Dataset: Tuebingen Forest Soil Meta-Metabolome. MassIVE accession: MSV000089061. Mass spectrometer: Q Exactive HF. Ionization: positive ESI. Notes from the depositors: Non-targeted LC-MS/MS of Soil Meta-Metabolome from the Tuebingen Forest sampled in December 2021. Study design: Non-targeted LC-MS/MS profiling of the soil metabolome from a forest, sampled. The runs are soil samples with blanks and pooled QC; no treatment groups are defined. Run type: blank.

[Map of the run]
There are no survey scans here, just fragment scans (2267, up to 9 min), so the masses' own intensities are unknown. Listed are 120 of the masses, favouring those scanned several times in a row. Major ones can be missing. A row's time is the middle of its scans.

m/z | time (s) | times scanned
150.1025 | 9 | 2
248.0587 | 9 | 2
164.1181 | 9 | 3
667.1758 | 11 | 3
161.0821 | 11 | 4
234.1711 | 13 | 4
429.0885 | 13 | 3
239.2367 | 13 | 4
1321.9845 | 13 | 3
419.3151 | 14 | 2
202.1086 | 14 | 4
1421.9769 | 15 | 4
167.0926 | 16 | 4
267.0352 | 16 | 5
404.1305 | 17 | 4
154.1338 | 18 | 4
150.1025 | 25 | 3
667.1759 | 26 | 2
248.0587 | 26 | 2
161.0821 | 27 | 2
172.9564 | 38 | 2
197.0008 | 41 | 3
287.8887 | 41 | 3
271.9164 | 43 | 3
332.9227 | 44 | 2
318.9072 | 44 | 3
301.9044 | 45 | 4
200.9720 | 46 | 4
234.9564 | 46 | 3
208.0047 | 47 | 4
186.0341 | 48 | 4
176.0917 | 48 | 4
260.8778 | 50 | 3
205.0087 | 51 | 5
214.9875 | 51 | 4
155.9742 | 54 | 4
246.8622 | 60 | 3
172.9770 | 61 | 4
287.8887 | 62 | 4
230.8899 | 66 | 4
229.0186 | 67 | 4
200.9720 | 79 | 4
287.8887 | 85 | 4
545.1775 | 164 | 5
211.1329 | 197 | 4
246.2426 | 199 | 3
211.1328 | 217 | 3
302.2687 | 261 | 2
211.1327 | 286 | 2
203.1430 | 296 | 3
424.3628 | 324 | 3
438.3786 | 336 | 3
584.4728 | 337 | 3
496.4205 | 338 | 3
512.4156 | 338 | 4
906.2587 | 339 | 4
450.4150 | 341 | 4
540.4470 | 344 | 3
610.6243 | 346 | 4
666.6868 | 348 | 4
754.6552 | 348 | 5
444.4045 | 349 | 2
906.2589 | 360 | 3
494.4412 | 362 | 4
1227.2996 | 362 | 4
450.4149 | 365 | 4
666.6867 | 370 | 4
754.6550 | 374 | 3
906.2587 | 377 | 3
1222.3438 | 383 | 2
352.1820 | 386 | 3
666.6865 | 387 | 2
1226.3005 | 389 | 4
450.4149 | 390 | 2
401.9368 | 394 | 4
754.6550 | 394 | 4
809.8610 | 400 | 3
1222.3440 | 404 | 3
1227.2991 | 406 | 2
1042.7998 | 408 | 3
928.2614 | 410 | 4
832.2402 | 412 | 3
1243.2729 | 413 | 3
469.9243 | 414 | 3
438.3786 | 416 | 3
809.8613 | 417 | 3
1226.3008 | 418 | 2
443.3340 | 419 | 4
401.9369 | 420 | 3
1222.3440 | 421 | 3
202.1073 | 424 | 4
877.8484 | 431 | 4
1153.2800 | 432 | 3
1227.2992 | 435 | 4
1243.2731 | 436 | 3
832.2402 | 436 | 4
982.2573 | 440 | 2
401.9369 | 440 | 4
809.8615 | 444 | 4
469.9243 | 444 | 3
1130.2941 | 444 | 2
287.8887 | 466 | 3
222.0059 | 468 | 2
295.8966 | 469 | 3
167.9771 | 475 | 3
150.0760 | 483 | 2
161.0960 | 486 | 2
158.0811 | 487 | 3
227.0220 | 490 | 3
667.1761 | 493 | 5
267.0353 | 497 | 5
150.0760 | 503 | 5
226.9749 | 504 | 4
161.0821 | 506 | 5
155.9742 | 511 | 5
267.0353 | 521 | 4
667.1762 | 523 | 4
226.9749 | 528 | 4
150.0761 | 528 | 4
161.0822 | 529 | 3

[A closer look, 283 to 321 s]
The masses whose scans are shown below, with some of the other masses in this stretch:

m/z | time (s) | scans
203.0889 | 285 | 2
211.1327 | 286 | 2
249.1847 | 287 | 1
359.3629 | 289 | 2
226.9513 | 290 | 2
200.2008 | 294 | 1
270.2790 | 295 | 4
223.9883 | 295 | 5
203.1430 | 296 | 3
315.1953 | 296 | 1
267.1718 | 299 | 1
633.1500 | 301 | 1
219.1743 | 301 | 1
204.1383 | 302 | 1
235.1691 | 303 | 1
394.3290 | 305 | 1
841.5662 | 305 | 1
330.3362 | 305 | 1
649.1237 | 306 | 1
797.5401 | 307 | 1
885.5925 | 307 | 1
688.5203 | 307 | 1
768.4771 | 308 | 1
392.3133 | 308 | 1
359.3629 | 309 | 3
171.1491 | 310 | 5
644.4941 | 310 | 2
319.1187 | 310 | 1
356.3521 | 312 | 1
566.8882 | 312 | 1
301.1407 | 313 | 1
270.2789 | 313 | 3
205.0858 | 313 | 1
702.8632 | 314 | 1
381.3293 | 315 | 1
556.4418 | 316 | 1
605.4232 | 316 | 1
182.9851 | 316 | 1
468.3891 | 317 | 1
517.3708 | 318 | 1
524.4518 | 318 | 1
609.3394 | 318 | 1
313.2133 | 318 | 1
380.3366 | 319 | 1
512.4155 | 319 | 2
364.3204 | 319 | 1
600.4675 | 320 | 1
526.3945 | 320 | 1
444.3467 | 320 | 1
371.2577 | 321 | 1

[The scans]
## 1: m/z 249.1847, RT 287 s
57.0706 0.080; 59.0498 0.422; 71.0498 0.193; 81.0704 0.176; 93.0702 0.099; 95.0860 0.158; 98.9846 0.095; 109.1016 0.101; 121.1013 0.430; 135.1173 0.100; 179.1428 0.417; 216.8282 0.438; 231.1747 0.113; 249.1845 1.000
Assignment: Ion C16H25O2+, likely [M+H]+ of C16H24O2; structure open.
Assigned peaks:
- 57.0706: C4H9+ (C12H16O2 lost)
- 59.0498: C3H7O+ (C13H18O lost)
- 71.0498: C4H7O+ (C12H18O lost)
- 81.0704: C6H9+ (C10H16O2 lost)
- 93.0702: C7H9+ (C9H16O2 lost)
- 95.0860: C7H11+ (C9H14O2 lost)
- 109.1016: C8H13+ (C8H12O2 lost)
- 121.1013: C9H13+ (C7H12O2 lost)
- 135.1173: C10H15+ (C6H10O2 lost)
- 179.1428: C12H19O+ (C4H6O lost)
- 231.1747: C16H23O+ (H2O lost)
- 249.1845: precursor

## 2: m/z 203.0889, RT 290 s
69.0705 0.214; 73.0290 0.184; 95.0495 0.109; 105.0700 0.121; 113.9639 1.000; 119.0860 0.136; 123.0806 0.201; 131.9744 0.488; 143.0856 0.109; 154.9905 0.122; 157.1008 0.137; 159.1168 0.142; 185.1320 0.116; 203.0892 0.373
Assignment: Small ions: 143.0856 C11H11+, 119.0860 C9H11+, 105.0700 C8H9+.

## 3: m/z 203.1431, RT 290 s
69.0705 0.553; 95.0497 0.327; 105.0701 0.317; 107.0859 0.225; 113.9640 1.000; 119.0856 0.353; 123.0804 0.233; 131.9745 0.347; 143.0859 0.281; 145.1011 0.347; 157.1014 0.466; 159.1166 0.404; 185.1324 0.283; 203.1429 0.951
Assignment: Composition C14H19O+; not identified further.
Assigned peaks:
- 69.0705: C5H9+ (C9H10O lost)
- 95.0497: C6H7O+ (C8H12 lost)
- 105.0701: C8H9+ (C6H10O lost)
- 107.0859: C8H11+ (C6H8O lost)
- 119.0856: C9H11+ (C5H8O lost)
- 123.0804: C8H11O+ (C6H8 lost)
- 143.0859: C11H11+ (C3H8O lost)
- 145.1011: C11H13+ (C3H6O lost)
- 157.1014: C12H13+ (C2H6O lost)
- 159.1166: C12H15+ (C2H4O lost)
- 185.1324: C14H17+ (H2O lost)
- 203.1429: precursor

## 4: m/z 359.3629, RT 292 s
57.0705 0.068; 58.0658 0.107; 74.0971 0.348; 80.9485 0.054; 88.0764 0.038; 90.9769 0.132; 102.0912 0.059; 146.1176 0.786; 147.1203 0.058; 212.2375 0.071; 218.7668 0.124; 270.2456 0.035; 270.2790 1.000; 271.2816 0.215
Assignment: Small ions: 146.1176 C7H16NO2+, 102.0912 C5H12NO+.

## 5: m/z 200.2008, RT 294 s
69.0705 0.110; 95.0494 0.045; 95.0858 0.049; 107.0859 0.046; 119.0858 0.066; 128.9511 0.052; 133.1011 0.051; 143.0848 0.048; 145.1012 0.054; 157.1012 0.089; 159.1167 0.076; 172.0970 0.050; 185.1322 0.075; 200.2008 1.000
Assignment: Ion C12H26NO+, likely [M+H]+ of C12H25NO; structure open.

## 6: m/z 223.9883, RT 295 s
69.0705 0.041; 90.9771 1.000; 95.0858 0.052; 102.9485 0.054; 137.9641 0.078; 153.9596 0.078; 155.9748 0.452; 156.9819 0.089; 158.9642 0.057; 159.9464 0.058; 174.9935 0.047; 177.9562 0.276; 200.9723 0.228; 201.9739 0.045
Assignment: Reads as inorganic or metal-containing ion.

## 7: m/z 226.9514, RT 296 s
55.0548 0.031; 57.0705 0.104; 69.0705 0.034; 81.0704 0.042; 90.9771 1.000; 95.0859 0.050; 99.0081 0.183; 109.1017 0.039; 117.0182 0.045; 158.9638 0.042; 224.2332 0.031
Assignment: Reads as salt cluster ion.

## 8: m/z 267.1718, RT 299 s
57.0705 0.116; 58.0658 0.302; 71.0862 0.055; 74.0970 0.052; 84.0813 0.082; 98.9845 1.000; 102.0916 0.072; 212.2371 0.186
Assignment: Ion C12H28O4P+, likely [M+H]+ of C12H27O4P; structure open.
Assigned peaks:
- 57.0705: C4H9+
- 71.0862: C5H11+ (C7H17O4P lost)
- 98.9845: H4O4P+ (C12H24 lost)
Possible structures for C12H27O4P [M+H]+ (probability):
- Tributyl phosphate, CCCCOP(=O)(OCCCC)OCCCC, p=0.16
- none of these, p=0.84

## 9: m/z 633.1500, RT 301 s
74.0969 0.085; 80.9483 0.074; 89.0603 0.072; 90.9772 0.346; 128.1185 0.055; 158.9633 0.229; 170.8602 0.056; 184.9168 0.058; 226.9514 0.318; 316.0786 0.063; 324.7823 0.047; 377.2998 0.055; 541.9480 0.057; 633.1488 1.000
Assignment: Small ions: 128.1185 C6H14N3+, 89.0603 C4H9O2+, 74.0969 C4H12N+. Possible markers: 89.0603 (polyethylene glycol unit).

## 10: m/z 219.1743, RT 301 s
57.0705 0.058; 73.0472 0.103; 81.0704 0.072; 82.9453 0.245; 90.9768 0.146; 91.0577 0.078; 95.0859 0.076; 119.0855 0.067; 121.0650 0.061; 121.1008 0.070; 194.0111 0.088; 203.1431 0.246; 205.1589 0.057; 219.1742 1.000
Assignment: Composition C15H23O+; not identified further.

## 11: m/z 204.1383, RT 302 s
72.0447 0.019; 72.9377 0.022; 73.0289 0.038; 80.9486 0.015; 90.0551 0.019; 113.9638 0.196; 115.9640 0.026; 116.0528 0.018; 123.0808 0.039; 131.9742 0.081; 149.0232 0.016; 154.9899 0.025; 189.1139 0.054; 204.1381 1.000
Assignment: Small ions: 123.0808 C8H11O+, 72.0447 C3H6NO+.

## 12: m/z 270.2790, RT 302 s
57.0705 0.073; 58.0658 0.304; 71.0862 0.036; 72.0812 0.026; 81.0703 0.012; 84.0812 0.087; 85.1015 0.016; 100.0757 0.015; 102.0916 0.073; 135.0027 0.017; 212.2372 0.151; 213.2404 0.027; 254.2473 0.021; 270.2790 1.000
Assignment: Ion C17H36NO+, likely [M]+ of C17H36NO; structure open.
Assigned peaks:
- 57.0705: C4H9+
- 58.0658: C3H8N+
- 71.0862: C5H11+ (C12H25NO lost)
- 72.0812: C4H10N+ (C13H26O lost)
- 84.0812: C5H10N+ (C12H26O lost)
- 85.1015: C6H13+ (C11H23NO lost)
- 100.0757: C5H10NO+ (C12H26 lost)
- 102.0916: C5H12NO+ (C12H24 lost)
- 212.2372: C14H30N+ (C3H6O lost)
- 270.2790: precursor
Possible structures for C17H36NO [M]+ (probability):
- dodecyl-[(E)-3-hydroxyprop-1-enyl]-dimethylazanium, CCCCCCCCCCCC[N+](C)(C)C=CCO, p=0.27
- dodecyl-dimethyl-(oxiran-2-ylmethyl)azanium, CCCCCCCCCCCC[N+](C)(C)CC1CO1, p=0.10
- dodecyl-dimethyl-(2-oxopropyl)azanium, CCCCCCCCCCCC[N+](C)(C)CC(C)=O, p=0.04
- none of these, p=0.59

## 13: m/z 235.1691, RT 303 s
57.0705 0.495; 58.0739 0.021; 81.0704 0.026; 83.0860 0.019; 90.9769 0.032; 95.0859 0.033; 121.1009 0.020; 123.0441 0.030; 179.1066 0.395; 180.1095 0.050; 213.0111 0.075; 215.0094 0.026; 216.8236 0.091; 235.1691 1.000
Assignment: Likely 3,5-Ditert-butyl-4-hydroxybenzaldehyde, CC(C)(C)c1cc(C=O)cc(C(C)(C)C)c1O (C15H22O2, [M+H]+).
Assigned peaks:
- 57.0705: C4H9+ (*C(C)(C)C)
- 81.0704: C6H9+ (C9H14O2 lost)
- 95.0859: C7H11+ (C8H12O2 lost)
- 121.1009: C9H13+ (C6H10O2 lost)
- 123.0441: C7H7O2+ (C8H16 lost)
- 179.1066: C11H15O2+ (*c1cc(C=O)cc(C(C)(C)C)c1O)
- 235.1691: precursor
Possible structures for C15H22O2 [M+H]+ (probability):
- 3,5-Ditert-butyl-4-hydroxybenzaldehyde, CC(C)(C)c1cc(C=O)cc(C(C)(C)C)c1O, p=0.84
- 3,5-Di-tert-butylsalicylaldehyde, CC(C)(C)c1cc(C=O)c(O)c(C(C)(C)C)c1, p=0.06
- none of these, p=0.10

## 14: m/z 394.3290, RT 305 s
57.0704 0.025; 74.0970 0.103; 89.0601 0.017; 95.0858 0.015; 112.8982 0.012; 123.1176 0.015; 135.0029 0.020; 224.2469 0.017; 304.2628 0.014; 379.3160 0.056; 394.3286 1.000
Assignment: Composition C22H45NNaO3+; not identified further. This ion alone may not settle the call.
Assigned peaks:
- 57.0704: C4H9+
- 74.0970: C4H12N+
- 95.0858: C7H11+
- 123.1176: C9H15+
- 394.3286: precursor

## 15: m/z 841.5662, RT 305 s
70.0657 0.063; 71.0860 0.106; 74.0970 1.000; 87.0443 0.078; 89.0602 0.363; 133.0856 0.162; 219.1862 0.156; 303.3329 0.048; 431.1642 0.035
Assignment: Small ions: 89.0602 C4H9O2+, 87.0443 C4H7O2+, 74.0970 C4H12N+, 71.0860 C5H11+, 70.0657 C4H8N+. Possible markers: 89.0602 (polyethylene glycol unit).

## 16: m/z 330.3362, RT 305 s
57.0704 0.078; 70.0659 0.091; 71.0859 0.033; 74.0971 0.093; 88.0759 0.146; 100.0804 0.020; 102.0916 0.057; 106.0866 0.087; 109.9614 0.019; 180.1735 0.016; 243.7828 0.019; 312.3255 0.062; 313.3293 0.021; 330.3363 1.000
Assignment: Composition C20H44NO2+; not identified further.
Assigned peaks:
- 57.0704: C4H9+
- 71.0859: C5H11+
- 330.3363: precursor

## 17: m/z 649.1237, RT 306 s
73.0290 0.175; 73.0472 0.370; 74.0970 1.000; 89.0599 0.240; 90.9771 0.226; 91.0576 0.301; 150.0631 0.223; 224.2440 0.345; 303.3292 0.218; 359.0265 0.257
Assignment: Small ions: 89.0599 C4H9O2+, 74.0970 C4H12N+. Possible markers: 89.0599 (polyethylene glycol unit).

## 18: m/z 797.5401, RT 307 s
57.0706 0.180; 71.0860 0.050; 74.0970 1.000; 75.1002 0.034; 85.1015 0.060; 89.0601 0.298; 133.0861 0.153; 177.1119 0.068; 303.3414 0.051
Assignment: Small ions: 133.0861 C6H13O3+, 89.0601 C4H9O2+, 85.1015 C6H13+, 74.0970 C4H12N+, 71.0860 C5H11+. Possible markers: 133.0861 (polyethylene glycol unit), 89.0601 (polyethylene glycol unit).

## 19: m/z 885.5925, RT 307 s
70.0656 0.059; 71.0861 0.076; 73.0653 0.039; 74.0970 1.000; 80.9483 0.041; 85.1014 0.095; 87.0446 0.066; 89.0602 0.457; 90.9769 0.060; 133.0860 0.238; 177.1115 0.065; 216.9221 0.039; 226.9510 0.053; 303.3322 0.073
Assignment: Small ions: 133.0860 C6H13O3+, 89.0602 C4H9O2+, 87.0446 C4H7O2+, 85.1014 C6H13+, 74.0970 C4H12N+, 71.0861 C5H11+, 70.0656 C4H8N+. Possible markers: 133.0860 (polyethylene glycol unit), 89.0602 (polyethylene glycol unit).

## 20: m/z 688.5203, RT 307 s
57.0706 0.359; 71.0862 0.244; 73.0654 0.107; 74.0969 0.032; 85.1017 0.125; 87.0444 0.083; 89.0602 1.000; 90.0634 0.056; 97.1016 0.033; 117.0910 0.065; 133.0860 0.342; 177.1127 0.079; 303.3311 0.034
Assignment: [M+NH4]+ of C34H70O12; a weak lead is CCCCCCCCCCCCOCCOCCOCCOCCOCCOCCOCCOCCOCCOCCOCCO or something close to it.
Assigned peaks:
- 57.0706: C4H9+
- 71.0862: C5H11+
- 73.0654: C4H9O+
- 85.1017: C6H13+
- 87.0444: C4H7O2+
- 89.0602: C4H9O2+
- 117.0910: C6H13O2+
- 133.0860: C6H13O3+
- 177.1127: C8H17O4+

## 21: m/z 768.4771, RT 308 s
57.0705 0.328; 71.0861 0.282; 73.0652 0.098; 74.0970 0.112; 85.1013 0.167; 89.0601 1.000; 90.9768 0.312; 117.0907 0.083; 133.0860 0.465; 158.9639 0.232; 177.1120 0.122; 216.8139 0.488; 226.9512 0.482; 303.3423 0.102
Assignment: Ion formula probably C34H74NO15S+.
Assigned peaks:
- 57.0705: C4H9+
- 71.0861: C5H11+
- 73.0652: C4H9O+
- 85.1013: C6H13+
- 89.0601: C4H9O2+
- 117.0907: C6H13O2+
- 133.0860: C6H13O3+
- 177.1120: C8H17O4+
Possible structures for C34H70O15S [M+NH4]+ (probability):
- CCCCCCCCCCCCOCCOCCOCCOCCOCCOCCOCCOCCOCCOCCOCCOS(=O)(=O)O, p=0.49
- none of these, p=0.51

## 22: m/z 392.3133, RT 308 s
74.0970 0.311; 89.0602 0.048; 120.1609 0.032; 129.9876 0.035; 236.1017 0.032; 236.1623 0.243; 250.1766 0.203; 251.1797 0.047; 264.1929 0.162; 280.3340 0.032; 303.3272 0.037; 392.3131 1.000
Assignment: Composition C22H43NNaO3+; not identified further. This ion alone may not settle the call.
Assigned peaks:
- 74.0970: C4H12N+
- 236.1623: C12H23NNaO2+ (C10H20O lost)
- 264.1929: C14H27NNaO2+ (C8H16O lost)
- 392.3131: precursor

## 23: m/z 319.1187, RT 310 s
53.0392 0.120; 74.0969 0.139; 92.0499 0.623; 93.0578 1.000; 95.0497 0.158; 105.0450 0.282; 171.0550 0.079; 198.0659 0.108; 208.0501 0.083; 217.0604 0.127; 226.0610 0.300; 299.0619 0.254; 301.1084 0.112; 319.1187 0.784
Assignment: Ion C18H15N4O2+, likely [M+H]+ of C18H14N4O2; structure open.
Assigned peaks:
- 53.0392: C4H5+
- 92.0499: C6H6N+
- 93.0578: C6H7N+•
- 95.0497: C6H7O+
- 105.0450: C6H5N2+
- 171.0550: C10H7N2O+ (C8H8N2O lost)
- 198.0659: C11H8N3O+ (C7H7NO lost)
- 226.0610: C12H8N3O2+ (C6H7N lost)
- 301.1084: C18H13N4O+ (H2O lost)
- 319.1187: precursor
Possible structures for C18H14N4O2 [M+H]+ (probability):
- 2,6-bis(2-phenylhydrazono)cyclohex-4-ene-1,3-dione, O=c1ccc(=NNc2ccccc2)c(=O)c1=NNc1ccccc1, p=0.43
- 4,6-bis(phenyldiazenyl)benzene-1,3-diol, Oc1cc(O)c(N=Nc2ccccc2)cc1N=Nc1ccccc1, p=0.06
- 2,5-bis(phenyldiazenyl)benzene-1,3-diol, Oc1cc(N=Nc2ccccc2)cc(O)c1N=Nc1ccccc1, p=0.04
- none of these, p=0.47

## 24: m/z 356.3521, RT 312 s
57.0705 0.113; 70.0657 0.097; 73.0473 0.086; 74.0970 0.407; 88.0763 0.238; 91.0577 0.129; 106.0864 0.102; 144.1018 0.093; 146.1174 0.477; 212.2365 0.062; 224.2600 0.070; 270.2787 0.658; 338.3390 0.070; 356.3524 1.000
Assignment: Composition C22H46NO2+; not identified further.
Assigned peaks:
- 57.0705: C4H9+
- 270.2787: C17H36NO+ (C5H10O lost)
- 356.3524: precursor

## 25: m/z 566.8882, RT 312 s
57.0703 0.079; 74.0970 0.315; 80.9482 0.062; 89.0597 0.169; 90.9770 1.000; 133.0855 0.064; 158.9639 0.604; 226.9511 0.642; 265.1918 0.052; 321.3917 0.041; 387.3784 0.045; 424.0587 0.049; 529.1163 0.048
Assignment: Reads as salt cluster ion.

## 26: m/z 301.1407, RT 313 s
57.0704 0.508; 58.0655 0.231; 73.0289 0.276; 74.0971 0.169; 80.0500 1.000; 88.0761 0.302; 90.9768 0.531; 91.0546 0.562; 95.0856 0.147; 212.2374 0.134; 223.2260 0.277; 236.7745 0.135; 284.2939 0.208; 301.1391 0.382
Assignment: Small ions: 95.0856 C7H11+, 91.0546 C7H7+, 88.0761 C4H10NO+, 80.0500 C5H6N+, 73.0289 C3H5O2+, 58.0655 C3H8N+, 57.0704 C4H9+. Possible markers: 91.0546 (benzyl or tropylium).

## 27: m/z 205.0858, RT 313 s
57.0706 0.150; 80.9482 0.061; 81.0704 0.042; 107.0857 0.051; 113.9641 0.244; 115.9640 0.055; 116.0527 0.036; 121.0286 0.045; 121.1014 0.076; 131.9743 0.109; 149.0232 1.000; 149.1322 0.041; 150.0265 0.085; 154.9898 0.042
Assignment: Likely Monobutyl phthalate, CCCCOC(=O)c1ccccc1C(=O)O (C12H14O4, [M+H-H2O]+).
Assigned peaks:
- 57.0706: C4H9+ (*CCCC)
- 81.0704: C6H9+ (C6H4O3 lost)
- 107.0857: C8H11+ (C4H2O3 lost)
- 121.0286: C7H5O2+ (*c1ccccc1C(=O)O)
- 121.1014: C9H13+ (C3O3 lost)
- 149.0232: C8H5O3+ (*C(=O)c1ccccc1C(=O)O)
Possible structures for C12H14O4 [M+H-H2O]+ (probability):
- Monobutyl phthalate, CCCCOC(=O)c1ccccc1C(=O)O, p=0.72
- none of these, p=0.28

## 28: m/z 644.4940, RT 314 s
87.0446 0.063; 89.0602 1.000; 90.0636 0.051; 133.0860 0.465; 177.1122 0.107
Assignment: Ion C32H70NO11+, likely [M+NH4]+ of C32H66O11; structure open. Class: Organooxygen compounds.
Assigned peaks:
- 87.0446: C4H7O2+
- 89.0602: C4H9O2+
- 133.0860: C6H13O3+
- 177.1122: C8H17O4+
Possible structures for C32H66O11 [M+NH4]+ (probability):
- CCCCCCCCCCCCOCCOCCOCCOCCOCCOCCOCCOCCOCCOCCO, p=0.37
- CC(C)CC(C)CC(CC(C)C)OCCOCCOCCOCCOCCOCCOCCOCCOCCOCCO, p=0.06
- CCCCCCCCCCC(C)OCCOCCOCCOCCOCCOCCOCCOCCOCCOCCO (in silico), p=0.04
- none of these, p=0.53

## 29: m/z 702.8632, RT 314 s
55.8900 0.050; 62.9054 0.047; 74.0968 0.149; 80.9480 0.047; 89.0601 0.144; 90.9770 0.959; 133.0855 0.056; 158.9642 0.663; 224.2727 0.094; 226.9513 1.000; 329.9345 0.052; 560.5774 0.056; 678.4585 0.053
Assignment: Small ions: 89.0601 C4H9O2+, 74.0968 C4H12N+.

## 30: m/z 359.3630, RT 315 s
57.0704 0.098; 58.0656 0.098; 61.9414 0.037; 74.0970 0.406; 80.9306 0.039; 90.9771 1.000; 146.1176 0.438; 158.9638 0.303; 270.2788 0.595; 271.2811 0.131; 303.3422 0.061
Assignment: Small ions: 146.1176 C7H16NO2+, 74.0970 C4H12N+, 58.0656 C3H8N+, 57.0704 C4H9+.

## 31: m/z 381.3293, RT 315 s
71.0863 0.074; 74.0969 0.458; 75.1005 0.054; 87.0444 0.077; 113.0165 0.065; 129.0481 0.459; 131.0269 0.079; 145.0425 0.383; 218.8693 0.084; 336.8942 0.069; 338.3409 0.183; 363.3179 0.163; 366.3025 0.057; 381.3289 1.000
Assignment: Small ions: 87.0444 C4H7O2+, 74.0969 C4H12N+.

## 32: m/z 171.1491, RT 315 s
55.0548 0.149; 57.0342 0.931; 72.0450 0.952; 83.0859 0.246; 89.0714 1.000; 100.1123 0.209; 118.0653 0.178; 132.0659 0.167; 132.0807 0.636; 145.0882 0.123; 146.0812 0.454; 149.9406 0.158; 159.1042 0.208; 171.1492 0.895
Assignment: Ion C9H19N2O+, likely [M+H]+ of C9H18N2O; structure open.
Assigned peaks:
- 55.0548: C4H7+ (C5H12N2O lost)
- 57.0342: C3H5O+ (C6H14N2 lost)
- 72.0450: C3H6NO+ (C6H13N lost)
- 83.0859: C6H11+ (C3H8N2O lost)
- 89.0714: C3H9N2O+ (C6H10 lost)
- 100.1123: C6H14N+ (C3H5NO lost)
- 171.1492: precursor

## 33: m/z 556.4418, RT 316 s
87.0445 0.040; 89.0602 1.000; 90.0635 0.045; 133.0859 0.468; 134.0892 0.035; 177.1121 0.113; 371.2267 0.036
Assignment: Likely Octaethylene glycol monododecyl ether, CCCCCCCCCCCCOCCOCCOCCOCCOCCOCCOCCOCCO or a close isomer (C28H58O9, [M+NH4]+).
Assigned peaks:
- 87.0445: C4H7O2+
- 89.0602: C4H9O2+
- 133.0859: C6H13O3+
- 177.1121: C8H17O4+

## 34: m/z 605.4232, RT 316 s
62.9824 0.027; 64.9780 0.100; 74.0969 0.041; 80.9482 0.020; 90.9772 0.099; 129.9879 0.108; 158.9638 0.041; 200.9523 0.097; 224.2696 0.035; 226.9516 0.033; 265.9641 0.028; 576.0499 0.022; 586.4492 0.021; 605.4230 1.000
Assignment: Composition C30H62NaO10+; not identified further. This ion alone may not settle the call.

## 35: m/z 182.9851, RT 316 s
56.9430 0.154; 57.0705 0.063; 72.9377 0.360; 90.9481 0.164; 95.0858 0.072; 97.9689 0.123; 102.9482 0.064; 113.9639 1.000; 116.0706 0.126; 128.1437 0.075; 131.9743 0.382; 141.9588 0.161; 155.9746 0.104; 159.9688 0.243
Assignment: Reads as inorganic or metal-containing ion.

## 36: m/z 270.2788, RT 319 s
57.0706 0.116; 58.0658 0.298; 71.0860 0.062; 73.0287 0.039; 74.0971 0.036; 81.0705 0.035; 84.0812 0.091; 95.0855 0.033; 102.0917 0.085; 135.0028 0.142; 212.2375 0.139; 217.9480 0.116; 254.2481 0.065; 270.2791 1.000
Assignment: Ion formula probably C17H36NO+.
Assigned peaks:
- 57.0706: C4H9+
- 58.0658: C3H8N+
- 71.0860: C5H11+ (C12H25NO lost)
- 74.0971: C4H12N+ (C13H24O lost)
- 81.0705: C6H9+
- 84.0812: C5H10N+ (C12H26O lost)
- 95.0855: C7H11+
- 102.0917: C5H12NO+ (C12H24 lost)
- 212.2375: C14H30N+ (C3H6O lost)
- 254.2481: C16H32NO+ (CH4 lost)
- 270.2791: precursor

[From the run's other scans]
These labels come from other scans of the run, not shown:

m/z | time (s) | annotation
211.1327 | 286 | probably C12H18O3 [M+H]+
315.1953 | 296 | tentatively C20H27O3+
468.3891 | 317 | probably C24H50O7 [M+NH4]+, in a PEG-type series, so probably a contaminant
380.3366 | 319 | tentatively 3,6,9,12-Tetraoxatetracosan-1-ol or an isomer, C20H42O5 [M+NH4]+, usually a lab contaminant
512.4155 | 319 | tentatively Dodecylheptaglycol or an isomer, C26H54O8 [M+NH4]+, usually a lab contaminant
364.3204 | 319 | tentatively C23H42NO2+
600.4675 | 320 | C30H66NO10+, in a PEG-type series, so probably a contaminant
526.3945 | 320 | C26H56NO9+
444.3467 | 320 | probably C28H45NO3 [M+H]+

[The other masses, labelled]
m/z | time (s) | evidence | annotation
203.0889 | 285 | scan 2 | unknown
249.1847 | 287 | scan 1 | probably C16H24O2 [M+H]+
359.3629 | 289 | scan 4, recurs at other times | unknown (perhaps background, or a peak's tail)
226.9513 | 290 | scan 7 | probably a salt cluster ion
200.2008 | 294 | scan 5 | probably C12H25NO [M+H]+
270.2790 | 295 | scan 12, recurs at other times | probably C17H36NO [M]+ (perhaps background, or a peak's tail)
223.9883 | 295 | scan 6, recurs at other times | probably an inorganic or metal-containing ion (perhaps background, or a peak's tail)
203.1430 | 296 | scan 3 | C14H19O+
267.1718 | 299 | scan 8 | probably C12H27O4P [M+H]+
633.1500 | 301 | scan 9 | unknown
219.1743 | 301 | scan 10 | probably C15H23O+
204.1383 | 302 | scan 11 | unknown
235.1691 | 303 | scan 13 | likely 3,5-Ditert-butyl-4-hydroxybenzaldehyde, C15H22O2 [M+H]+, usually a lab contaminant
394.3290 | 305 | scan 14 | probably C22H45NNaO3+
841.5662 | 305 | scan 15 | unknown
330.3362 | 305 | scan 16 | C20H44NO2+
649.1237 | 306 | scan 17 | unknown
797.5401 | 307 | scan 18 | unknown
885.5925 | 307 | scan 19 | unknown
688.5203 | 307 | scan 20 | tentatively CCCCCCCCCCCCOCCOCCOCCOCCOCCOCCOCCOCCOCCOCCOCCO or an isomer, C34H70O12 [M+NH4]+, usually a lab contaminant
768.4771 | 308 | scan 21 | tentatively C34H74NO15S+
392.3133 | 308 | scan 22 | probably C22H43NNaO3+
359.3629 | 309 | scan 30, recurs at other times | unknown (perhaps background, or a peak's tail)
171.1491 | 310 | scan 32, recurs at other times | probably C9H18N2O [M+H]+ (perhaps background, or a peak's tail)
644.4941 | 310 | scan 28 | probably C32H66O11 [M+NH4]+, in a PEG-type series, so probably a contaminant
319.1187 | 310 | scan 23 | probably C18H14N4O2 [M+H]+
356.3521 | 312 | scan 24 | C22H46NO2+
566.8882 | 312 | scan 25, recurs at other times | probably a salt cluster ion (perhaps background, or a peak's tail)
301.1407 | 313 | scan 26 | unknown
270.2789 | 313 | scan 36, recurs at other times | tentatively C17H36NO+ (perhaps background, or a peak's tail)
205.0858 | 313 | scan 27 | likely Monobutyl phthalate, C12H14O4 [M+H-H2O]+, usually a lab contaminant
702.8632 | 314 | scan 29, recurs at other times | unknown (perhaps background, or a peak's tail)
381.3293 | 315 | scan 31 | unknown
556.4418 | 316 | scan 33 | likely Octaethylene glycol monododecyl ether or an isomer, C28H58O9 [M+NH4]+, usually a lab contaminant
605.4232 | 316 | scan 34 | probably C30H62NaO10+
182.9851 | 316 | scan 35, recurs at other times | probably an inorganic or metal-containing ion (perhaps background, or a peak's tail)
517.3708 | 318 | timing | probably [M+Na]+ of the molecule that gives 512.4155 (tentatively Dodecylheptaglycol or an isomer), usually a lab contaminant
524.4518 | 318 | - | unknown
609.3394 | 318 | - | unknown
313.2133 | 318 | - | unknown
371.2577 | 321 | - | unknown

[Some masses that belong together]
- At 319 s, 2 masses probably come from one molecule, tentatively Dodecylheptaglycol or an isomer (C26H54O8), usually a lab contaminant: 512.4155 [M+NH4]+ and 517.3708 [M+Na]+.